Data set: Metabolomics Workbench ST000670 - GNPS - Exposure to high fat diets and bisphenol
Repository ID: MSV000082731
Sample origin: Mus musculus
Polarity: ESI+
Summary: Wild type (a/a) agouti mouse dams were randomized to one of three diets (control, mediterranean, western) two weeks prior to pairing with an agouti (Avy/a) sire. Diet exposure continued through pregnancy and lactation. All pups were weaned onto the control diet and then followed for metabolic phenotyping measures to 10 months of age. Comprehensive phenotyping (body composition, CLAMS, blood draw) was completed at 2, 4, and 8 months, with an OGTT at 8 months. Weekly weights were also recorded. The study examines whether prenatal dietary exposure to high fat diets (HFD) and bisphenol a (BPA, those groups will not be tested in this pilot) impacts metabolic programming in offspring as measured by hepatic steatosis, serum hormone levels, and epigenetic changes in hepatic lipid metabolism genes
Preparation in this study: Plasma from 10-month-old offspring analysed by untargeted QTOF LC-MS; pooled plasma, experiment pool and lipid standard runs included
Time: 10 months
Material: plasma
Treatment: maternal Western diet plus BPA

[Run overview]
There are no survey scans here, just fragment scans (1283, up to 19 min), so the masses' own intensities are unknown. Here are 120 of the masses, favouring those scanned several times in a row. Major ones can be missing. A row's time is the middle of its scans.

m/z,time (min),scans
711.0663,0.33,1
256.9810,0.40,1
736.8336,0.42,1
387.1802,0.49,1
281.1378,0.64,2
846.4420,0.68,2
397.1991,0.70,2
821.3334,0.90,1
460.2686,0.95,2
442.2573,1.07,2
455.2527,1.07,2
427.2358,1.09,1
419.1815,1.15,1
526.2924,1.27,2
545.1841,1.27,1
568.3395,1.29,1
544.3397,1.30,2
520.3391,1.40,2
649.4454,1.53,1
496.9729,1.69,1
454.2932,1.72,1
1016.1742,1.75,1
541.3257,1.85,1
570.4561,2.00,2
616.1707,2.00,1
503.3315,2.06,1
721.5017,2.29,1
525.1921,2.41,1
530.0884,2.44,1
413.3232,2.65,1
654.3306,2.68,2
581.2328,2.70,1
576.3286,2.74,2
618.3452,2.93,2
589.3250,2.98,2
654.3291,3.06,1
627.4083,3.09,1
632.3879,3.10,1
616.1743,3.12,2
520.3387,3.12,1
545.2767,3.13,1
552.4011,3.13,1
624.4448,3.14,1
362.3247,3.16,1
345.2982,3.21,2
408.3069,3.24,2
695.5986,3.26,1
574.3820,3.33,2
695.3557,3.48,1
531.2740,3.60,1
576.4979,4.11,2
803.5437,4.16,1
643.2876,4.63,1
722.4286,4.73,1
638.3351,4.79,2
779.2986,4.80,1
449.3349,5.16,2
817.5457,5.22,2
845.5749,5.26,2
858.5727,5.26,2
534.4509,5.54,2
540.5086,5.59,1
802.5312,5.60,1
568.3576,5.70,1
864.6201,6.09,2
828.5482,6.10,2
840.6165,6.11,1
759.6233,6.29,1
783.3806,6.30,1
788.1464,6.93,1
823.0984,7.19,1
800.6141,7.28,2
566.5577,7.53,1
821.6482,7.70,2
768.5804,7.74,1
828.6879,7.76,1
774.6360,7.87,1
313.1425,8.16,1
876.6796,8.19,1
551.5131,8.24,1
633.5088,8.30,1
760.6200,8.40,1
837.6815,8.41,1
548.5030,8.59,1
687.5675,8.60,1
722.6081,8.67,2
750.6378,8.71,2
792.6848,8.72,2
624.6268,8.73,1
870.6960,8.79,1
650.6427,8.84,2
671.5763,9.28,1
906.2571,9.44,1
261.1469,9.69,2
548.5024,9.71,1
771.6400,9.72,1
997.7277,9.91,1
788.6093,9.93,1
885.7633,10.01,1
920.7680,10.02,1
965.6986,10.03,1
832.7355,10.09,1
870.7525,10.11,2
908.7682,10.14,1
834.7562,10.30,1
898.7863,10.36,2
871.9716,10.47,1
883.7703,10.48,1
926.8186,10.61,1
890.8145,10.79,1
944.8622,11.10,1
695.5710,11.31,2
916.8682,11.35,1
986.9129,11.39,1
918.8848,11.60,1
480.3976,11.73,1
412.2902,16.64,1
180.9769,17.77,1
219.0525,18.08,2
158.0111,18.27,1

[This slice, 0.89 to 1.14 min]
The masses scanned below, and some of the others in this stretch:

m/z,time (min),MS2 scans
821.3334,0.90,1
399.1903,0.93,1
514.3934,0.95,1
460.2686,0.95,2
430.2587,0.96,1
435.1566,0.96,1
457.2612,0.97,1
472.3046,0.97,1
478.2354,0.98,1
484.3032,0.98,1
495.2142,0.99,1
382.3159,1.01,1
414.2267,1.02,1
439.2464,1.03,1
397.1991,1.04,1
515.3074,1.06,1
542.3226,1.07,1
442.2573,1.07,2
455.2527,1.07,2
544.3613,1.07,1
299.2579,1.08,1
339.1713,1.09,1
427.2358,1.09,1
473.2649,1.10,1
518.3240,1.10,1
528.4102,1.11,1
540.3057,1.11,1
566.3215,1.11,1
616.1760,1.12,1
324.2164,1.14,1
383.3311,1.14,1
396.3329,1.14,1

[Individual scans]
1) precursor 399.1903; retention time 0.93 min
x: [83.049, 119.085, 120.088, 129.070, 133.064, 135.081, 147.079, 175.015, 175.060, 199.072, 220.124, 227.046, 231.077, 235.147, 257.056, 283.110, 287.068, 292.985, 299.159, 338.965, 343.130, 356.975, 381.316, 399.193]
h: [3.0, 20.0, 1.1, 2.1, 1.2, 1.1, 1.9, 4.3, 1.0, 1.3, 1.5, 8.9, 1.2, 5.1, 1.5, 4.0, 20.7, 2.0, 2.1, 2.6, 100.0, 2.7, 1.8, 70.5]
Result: By mass alone: 119.085 C9H11+. No formula scored well. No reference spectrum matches. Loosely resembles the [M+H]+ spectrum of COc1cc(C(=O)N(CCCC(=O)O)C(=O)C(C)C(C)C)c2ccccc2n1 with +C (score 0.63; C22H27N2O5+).

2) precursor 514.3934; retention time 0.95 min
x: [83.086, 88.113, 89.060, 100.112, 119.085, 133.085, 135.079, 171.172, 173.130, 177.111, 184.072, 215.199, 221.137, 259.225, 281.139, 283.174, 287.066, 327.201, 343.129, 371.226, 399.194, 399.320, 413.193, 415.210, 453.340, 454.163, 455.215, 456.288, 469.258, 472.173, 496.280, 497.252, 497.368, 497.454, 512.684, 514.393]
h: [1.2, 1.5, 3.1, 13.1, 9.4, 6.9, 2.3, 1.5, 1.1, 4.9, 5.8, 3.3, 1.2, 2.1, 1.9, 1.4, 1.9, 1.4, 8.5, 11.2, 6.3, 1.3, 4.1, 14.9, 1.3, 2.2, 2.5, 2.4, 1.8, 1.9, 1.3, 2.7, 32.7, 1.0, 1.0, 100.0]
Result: Ion formula probably C25H56NO9+.
Peak formulas, by exact mass:
- 89.060 C4H9O2+
- 119.085 C9H11+
- 133.085 C6H13O3+
- 135.079 C9H11O+
- 177.111 C8H17O4+
- 215.199 C13H27O2+
- 259.225 C15H31O3+
- 283.174 C12H27O7+
- 327.201 C14H31O8+
- 371.226 C16H35O9+
- 497.368 C25H53O9+ (loss of NH3)
- 514.393 C25H56NO9+ (precursor)

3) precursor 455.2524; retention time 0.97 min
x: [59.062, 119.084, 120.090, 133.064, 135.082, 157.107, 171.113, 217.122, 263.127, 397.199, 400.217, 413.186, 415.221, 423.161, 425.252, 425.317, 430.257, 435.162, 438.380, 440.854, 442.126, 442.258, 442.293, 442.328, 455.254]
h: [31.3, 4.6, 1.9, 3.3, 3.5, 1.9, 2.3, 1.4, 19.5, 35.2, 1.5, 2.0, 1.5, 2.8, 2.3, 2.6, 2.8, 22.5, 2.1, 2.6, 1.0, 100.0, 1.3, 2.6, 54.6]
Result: Ion formula probably C26H35N2O5+. This ion alone may not settle the call.

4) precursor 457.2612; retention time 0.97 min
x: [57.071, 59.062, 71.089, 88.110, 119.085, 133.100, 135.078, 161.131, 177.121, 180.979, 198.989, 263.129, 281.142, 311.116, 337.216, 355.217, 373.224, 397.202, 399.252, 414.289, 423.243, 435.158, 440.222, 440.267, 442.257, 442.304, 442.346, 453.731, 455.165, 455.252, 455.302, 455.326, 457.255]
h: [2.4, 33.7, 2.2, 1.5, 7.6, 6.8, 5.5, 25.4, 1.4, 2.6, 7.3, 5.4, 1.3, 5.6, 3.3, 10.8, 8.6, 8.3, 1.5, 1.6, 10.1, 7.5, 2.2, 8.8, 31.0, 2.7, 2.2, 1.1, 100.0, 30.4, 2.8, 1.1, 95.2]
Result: By mass alone: 161.131 C12H17+, 119.085 C9H11+. No formula scored well. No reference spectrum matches.

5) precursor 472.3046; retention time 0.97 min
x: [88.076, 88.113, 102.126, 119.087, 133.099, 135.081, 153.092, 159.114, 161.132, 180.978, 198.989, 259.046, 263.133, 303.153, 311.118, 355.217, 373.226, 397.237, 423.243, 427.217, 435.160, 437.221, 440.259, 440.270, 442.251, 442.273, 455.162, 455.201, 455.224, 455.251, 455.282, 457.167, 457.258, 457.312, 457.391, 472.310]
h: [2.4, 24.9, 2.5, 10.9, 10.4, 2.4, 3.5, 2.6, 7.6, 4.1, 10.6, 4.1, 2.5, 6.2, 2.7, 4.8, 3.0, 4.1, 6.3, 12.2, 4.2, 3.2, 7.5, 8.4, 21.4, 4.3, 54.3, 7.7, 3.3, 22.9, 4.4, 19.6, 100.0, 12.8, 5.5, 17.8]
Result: By mass alone: 161.132 C12H17+, 88.113 C5H14N+. No formula scored well. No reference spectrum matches.

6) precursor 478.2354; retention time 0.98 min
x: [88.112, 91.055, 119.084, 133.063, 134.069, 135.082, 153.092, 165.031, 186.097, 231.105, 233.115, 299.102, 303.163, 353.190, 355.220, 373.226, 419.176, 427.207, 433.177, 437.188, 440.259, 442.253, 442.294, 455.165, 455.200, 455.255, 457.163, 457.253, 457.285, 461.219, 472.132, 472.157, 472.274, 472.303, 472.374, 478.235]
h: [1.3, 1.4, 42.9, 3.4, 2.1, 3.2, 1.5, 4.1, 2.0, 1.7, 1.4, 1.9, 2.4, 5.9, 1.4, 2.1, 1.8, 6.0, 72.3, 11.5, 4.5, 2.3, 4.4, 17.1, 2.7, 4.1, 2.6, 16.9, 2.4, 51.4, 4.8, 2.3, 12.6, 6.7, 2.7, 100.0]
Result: Losses from the precursor: C2H7N to 433.177. By mass alone: 119.084 C9H11+. No formula scored well. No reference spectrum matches.

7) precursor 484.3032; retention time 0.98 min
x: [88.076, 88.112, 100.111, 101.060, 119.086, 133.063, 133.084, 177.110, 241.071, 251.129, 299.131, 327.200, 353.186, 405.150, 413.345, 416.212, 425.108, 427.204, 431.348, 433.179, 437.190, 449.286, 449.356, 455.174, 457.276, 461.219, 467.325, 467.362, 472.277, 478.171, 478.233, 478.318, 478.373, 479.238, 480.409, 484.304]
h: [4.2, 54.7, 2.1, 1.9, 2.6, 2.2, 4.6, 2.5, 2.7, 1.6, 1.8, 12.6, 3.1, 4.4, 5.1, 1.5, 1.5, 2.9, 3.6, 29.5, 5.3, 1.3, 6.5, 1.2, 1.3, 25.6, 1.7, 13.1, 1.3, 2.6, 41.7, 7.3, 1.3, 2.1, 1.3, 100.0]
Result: By mass alone: 88.112 C5H14N+, 88.076 C4H10NO+. No formula scored well. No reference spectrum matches.

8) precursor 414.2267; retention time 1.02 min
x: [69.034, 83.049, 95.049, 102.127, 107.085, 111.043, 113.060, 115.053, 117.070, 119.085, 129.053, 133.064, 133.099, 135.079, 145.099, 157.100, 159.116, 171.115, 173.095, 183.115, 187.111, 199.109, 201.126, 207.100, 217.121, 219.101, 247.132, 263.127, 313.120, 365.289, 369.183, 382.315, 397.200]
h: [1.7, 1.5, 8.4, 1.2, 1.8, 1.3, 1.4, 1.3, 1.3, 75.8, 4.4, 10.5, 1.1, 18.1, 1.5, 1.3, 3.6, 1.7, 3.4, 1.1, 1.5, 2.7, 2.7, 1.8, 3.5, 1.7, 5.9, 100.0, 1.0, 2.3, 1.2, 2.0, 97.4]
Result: Losses from the precursor: NH3 to 397.200. Formula candidates: C24H32NO5+ 0.86. Top candidate: [M+NH4]+ of C24H28O5. Assuming C24H32NO5+: assigned product ions: 397.200 C24H29O5+, 263.127 C15H19O4+, 247.132 C15H19O3+, 135.079 C9H11O+, 133.064 C9H9O+, 119.085 C9H11+, 95.049 C6H7O+. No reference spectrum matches. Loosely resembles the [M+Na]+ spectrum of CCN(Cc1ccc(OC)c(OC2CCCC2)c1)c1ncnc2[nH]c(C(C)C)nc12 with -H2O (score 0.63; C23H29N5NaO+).

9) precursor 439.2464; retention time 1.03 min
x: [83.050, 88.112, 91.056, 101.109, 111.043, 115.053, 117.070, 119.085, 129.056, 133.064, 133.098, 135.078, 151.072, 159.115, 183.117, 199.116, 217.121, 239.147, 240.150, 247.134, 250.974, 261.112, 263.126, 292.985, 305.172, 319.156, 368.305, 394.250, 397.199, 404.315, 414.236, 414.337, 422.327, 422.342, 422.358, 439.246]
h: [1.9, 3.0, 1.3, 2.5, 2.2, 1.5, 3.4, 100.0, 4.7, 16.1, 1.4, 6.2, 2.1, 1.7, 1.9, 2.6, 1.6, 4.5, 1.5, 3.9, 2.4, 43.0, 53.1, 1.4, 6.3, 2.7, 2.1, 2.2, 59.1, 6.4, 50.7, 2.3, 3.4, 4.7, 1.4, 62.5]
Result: Losses from the precursor: C3H6 to 397.199. By mass alone: 119.085 C9H11+. No formula scored well. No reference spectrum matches.

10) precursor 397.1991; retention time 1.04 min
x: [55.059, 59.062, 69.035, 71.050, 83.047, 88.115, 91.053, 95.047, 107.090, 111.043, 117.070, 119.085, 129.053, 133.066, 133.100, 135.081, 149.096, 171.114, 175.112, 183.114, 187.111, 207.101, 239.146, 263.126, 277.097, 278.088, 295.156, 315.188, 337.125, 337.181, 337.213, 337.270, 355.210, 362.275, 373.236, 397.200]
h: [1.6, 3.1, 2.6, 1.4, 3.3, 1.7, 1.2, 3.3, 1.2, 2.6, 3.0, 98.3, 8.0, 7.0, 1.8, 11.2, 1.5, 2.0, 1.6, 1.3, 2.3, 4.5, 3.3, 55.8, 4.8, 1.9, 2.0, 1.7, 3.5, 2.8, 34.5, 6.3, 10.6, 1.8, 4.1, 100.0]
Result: Composition C24H29O5+; not identified further.
Candidates for C24H30O6 [M+H-H2O]+, with the chance of each:
- Dimethyldibenzylidene sorbitol, Cc1ccc(C2OC3COC(c4ccc(C)c(C)c4)OC3C(C(O)CO)O2)cc1C: 0.21
- Cc1ccc(C)c(C2OC3COC(c4cc(C)ccc4C)OC3C(C(O)CO)O2)c1: 0.04
- something else: 0.75
Peak formulas, by exact mass:
- 119.085 C9H11+
- 129.053 C6H9O3+
- 135.081 C9H11O+
- 207.101 C12H15O3+
- 263.126 C15H19O4+
- 397.200 C24H29O5+ (precursor)

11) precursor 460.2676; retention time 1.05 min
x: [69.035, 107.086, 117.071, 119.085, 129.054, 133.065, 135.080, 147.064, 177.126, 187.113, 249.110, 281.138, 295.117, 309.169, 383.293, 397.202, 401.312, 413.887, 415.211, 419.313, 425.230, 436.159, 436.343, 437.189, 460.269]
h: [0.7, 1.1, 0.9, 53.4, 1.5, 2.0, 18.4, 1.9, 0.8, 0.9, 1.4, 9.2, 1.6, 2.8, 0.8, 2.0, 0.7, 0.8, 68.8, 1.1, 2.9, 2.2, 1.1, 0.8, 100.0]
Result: Ion formula probably C26H38NO6+.
Peak formulas, by exact mass:
- 119.085 C9H11+
- 135.080 C9H11O+
- 281.138 C15H21O5+
- 309.169 C17H25O5+
- 415.211 C24H31O6+ (loss of C2H7N)
- 425.230 C26H33O5+ (loss of H2O + NH3)
- 460.269 C26H38NO6+ (precursor)

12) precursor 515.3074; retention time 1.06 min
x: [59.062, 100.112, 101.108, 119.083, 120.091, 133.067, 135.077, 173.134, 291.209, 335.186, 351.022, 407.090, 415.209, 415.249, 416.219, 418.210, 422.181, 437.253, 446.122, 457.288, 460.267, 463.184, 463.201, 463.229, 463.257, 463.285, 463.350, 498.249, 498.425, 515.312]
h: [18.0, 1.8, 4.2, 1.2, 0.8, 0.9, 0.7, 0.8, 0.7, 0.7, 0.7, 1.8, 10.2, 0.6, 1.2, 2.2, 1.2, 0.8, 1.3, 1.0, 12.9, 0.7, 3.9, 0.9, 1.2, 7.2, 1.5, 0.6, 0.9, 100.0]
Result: By mass alone: 101.108 C5H13N2+, 100.112 C6H14N+. No formula scored well. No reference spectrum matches.

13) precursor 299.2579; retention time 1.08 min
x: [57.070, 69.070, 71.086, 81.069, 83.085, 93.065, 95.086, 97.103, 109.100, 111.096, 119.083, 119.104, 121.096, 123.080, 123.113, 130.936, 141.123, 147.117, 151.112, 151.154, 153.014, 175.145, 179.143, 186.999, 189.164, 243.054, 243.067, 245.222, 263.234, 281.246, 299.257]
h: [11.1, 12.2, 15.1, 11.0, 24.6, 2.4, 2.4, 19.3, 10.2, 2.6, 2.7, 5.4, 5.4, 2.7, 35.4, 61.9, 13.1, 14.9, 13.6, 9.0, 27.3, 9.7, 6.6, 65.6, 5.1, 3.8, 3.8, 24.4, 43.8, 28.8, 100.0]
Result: Ion C18H35O3+, likely [M+H]+ of C18H34O3; structure open.

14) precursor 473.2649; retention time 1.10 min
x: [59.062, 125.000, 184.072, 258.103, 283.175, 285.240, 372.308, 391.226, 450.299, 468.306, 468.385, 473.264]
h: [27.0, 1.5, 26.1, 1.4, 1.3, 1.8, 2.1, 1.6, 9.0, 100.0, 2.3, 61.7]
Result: Ion formula probably C22H43NaO7P+. This ion alone may not settle the call. Much of the strong signal is not assigned to this ion.

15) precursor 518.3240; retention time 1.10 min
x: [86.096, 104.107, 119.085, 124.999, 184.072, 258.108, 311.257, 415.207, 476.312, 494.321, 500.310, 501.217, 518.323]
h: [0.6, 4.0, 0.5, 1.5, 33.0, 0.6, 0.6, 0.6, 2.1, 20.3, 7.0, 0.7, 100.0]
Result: LPC 18:3, C26H48NO7P, [M+H]+; lysophosphatidylcholine by its class-specific fragments. The chain is known only by its carbons and double bonds.
Peak formulas, by exact mass:
- 104.107 C5H14NO+
- 124.999 C2H6O4P+
- 184.072 C5H15NO4P+
- 476.312 C24H47NO6P+ (loss of C2H2O)
- 500.310 C26H47NO6P+ (loss of H2O)
- 518.323 C26H49NO7P+ (precursor)

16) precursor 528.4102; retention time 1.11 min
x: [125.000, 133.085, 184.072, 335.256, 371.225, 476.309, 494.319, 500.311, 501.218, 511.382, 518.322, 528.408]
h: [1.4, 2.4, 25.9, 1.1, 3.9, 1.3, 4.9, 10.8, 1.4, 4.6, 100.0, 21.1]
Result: Ion formula probably C26H58NO9+. Much of the strong signal is not assigned to this ion.

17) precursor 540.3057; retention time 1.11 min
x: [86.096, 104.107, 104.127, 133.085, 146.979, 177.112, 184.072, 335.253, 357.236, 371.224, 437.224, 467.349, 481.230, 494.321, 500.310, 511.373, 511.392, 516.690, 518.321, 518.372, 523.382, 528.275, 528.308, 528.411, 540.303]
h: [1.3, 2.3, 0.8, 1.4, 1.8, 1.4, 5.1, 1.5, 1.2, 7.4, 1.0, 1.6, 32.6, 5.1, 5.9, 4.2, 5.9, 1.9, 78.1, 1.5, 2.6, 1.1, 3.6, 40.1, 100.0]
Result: Elutes with scan 15, and together they fit one molecule, C26H48NO7P, as [M+H]+ there and [M+Na]+ here. So this ion is probably C26H48NNaO7P+.

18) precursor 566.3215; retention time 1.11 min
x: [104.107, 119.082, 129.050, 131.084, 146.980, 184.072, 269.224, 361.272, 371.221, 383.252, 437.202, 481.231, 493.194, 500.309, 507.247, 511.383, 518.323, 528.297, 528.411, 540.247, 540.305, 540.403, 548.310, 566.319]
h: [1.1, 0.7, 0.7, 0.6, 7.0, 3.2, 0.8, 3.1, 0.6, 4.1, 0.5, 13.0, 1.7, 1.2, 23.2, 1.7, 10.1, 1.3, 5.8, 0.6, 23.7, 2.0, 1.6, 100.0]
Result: Ion C28H50NNaO7P+, likely [M+Na]+ of C28H50NO7P; structure open.
Peak formulas, by exact mass:
- 104.107 C5H14NO+
- 146.980 C2H5NaO4P+
- 481.231 C23H39NaO7P+ (loss of C5H11N)
- 507.247 C25H41NaO7P+ (loss of C3H9N)
- 548.310 C28H48NNaO6P+ (loss of H2O)
- 566.319 C28H50NNaO7P+ (precursor)

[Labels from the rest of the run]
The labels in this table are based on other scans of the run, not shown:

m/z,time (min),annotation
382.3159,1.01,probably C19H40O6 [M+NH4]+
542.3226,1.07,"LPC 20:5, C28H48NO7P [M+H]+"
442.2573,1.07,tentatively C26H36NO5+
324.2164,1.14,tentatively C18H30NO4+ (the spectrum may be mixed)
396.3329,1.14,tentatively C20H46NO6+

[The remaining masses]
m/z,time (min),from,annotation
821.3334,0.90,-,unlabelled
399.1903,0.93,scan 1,unlabelled
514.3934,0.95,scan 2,tentatively C25H56NO9+
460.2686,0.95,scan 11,tentatively C26H38NO6+
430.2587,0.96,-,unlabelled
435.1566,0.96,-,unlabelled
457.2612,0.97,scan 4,unlabelled
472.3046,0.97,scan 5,unlabelled
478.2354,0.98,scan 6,unlabelled
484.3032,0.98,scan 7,unlabelled
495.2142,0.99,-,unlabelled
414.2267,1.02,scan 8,unlabelled
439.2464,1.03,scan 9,unlabelled
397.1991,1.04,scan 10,C24H29O5+
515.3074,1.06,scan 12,unlabelled
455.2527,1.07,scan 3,tentatively C26H35N2O5+
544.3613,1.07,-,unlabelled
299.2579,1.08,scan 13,probably C18H34O3 [M+H]+
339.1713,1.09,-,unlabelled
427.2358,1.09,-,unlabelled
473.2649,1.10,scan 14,tentatively C22H43NaO7P+ (the spectrum may be mixed)
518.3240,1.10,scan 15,"LPC 18:3, C26H48NO7P [M+H]+"
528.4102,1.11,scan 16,tentatively C26H58NO9+ (the spectrum may be mixed)
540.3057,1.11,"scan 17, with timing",probably [M+Na]+ of the molecule that gives 518.3240 (LPC 18:3)
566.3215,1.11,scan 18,probably C28H50NO7P [M+Na]+
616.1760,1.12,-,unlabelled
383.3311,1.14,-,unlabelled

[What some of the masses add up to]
- At 1.10 min, 2 masses probably come from one molecule, LPC 18:3 (C26H48NO7P): 518.3240 [M+H]+ and 540.3057 [M+Na]+.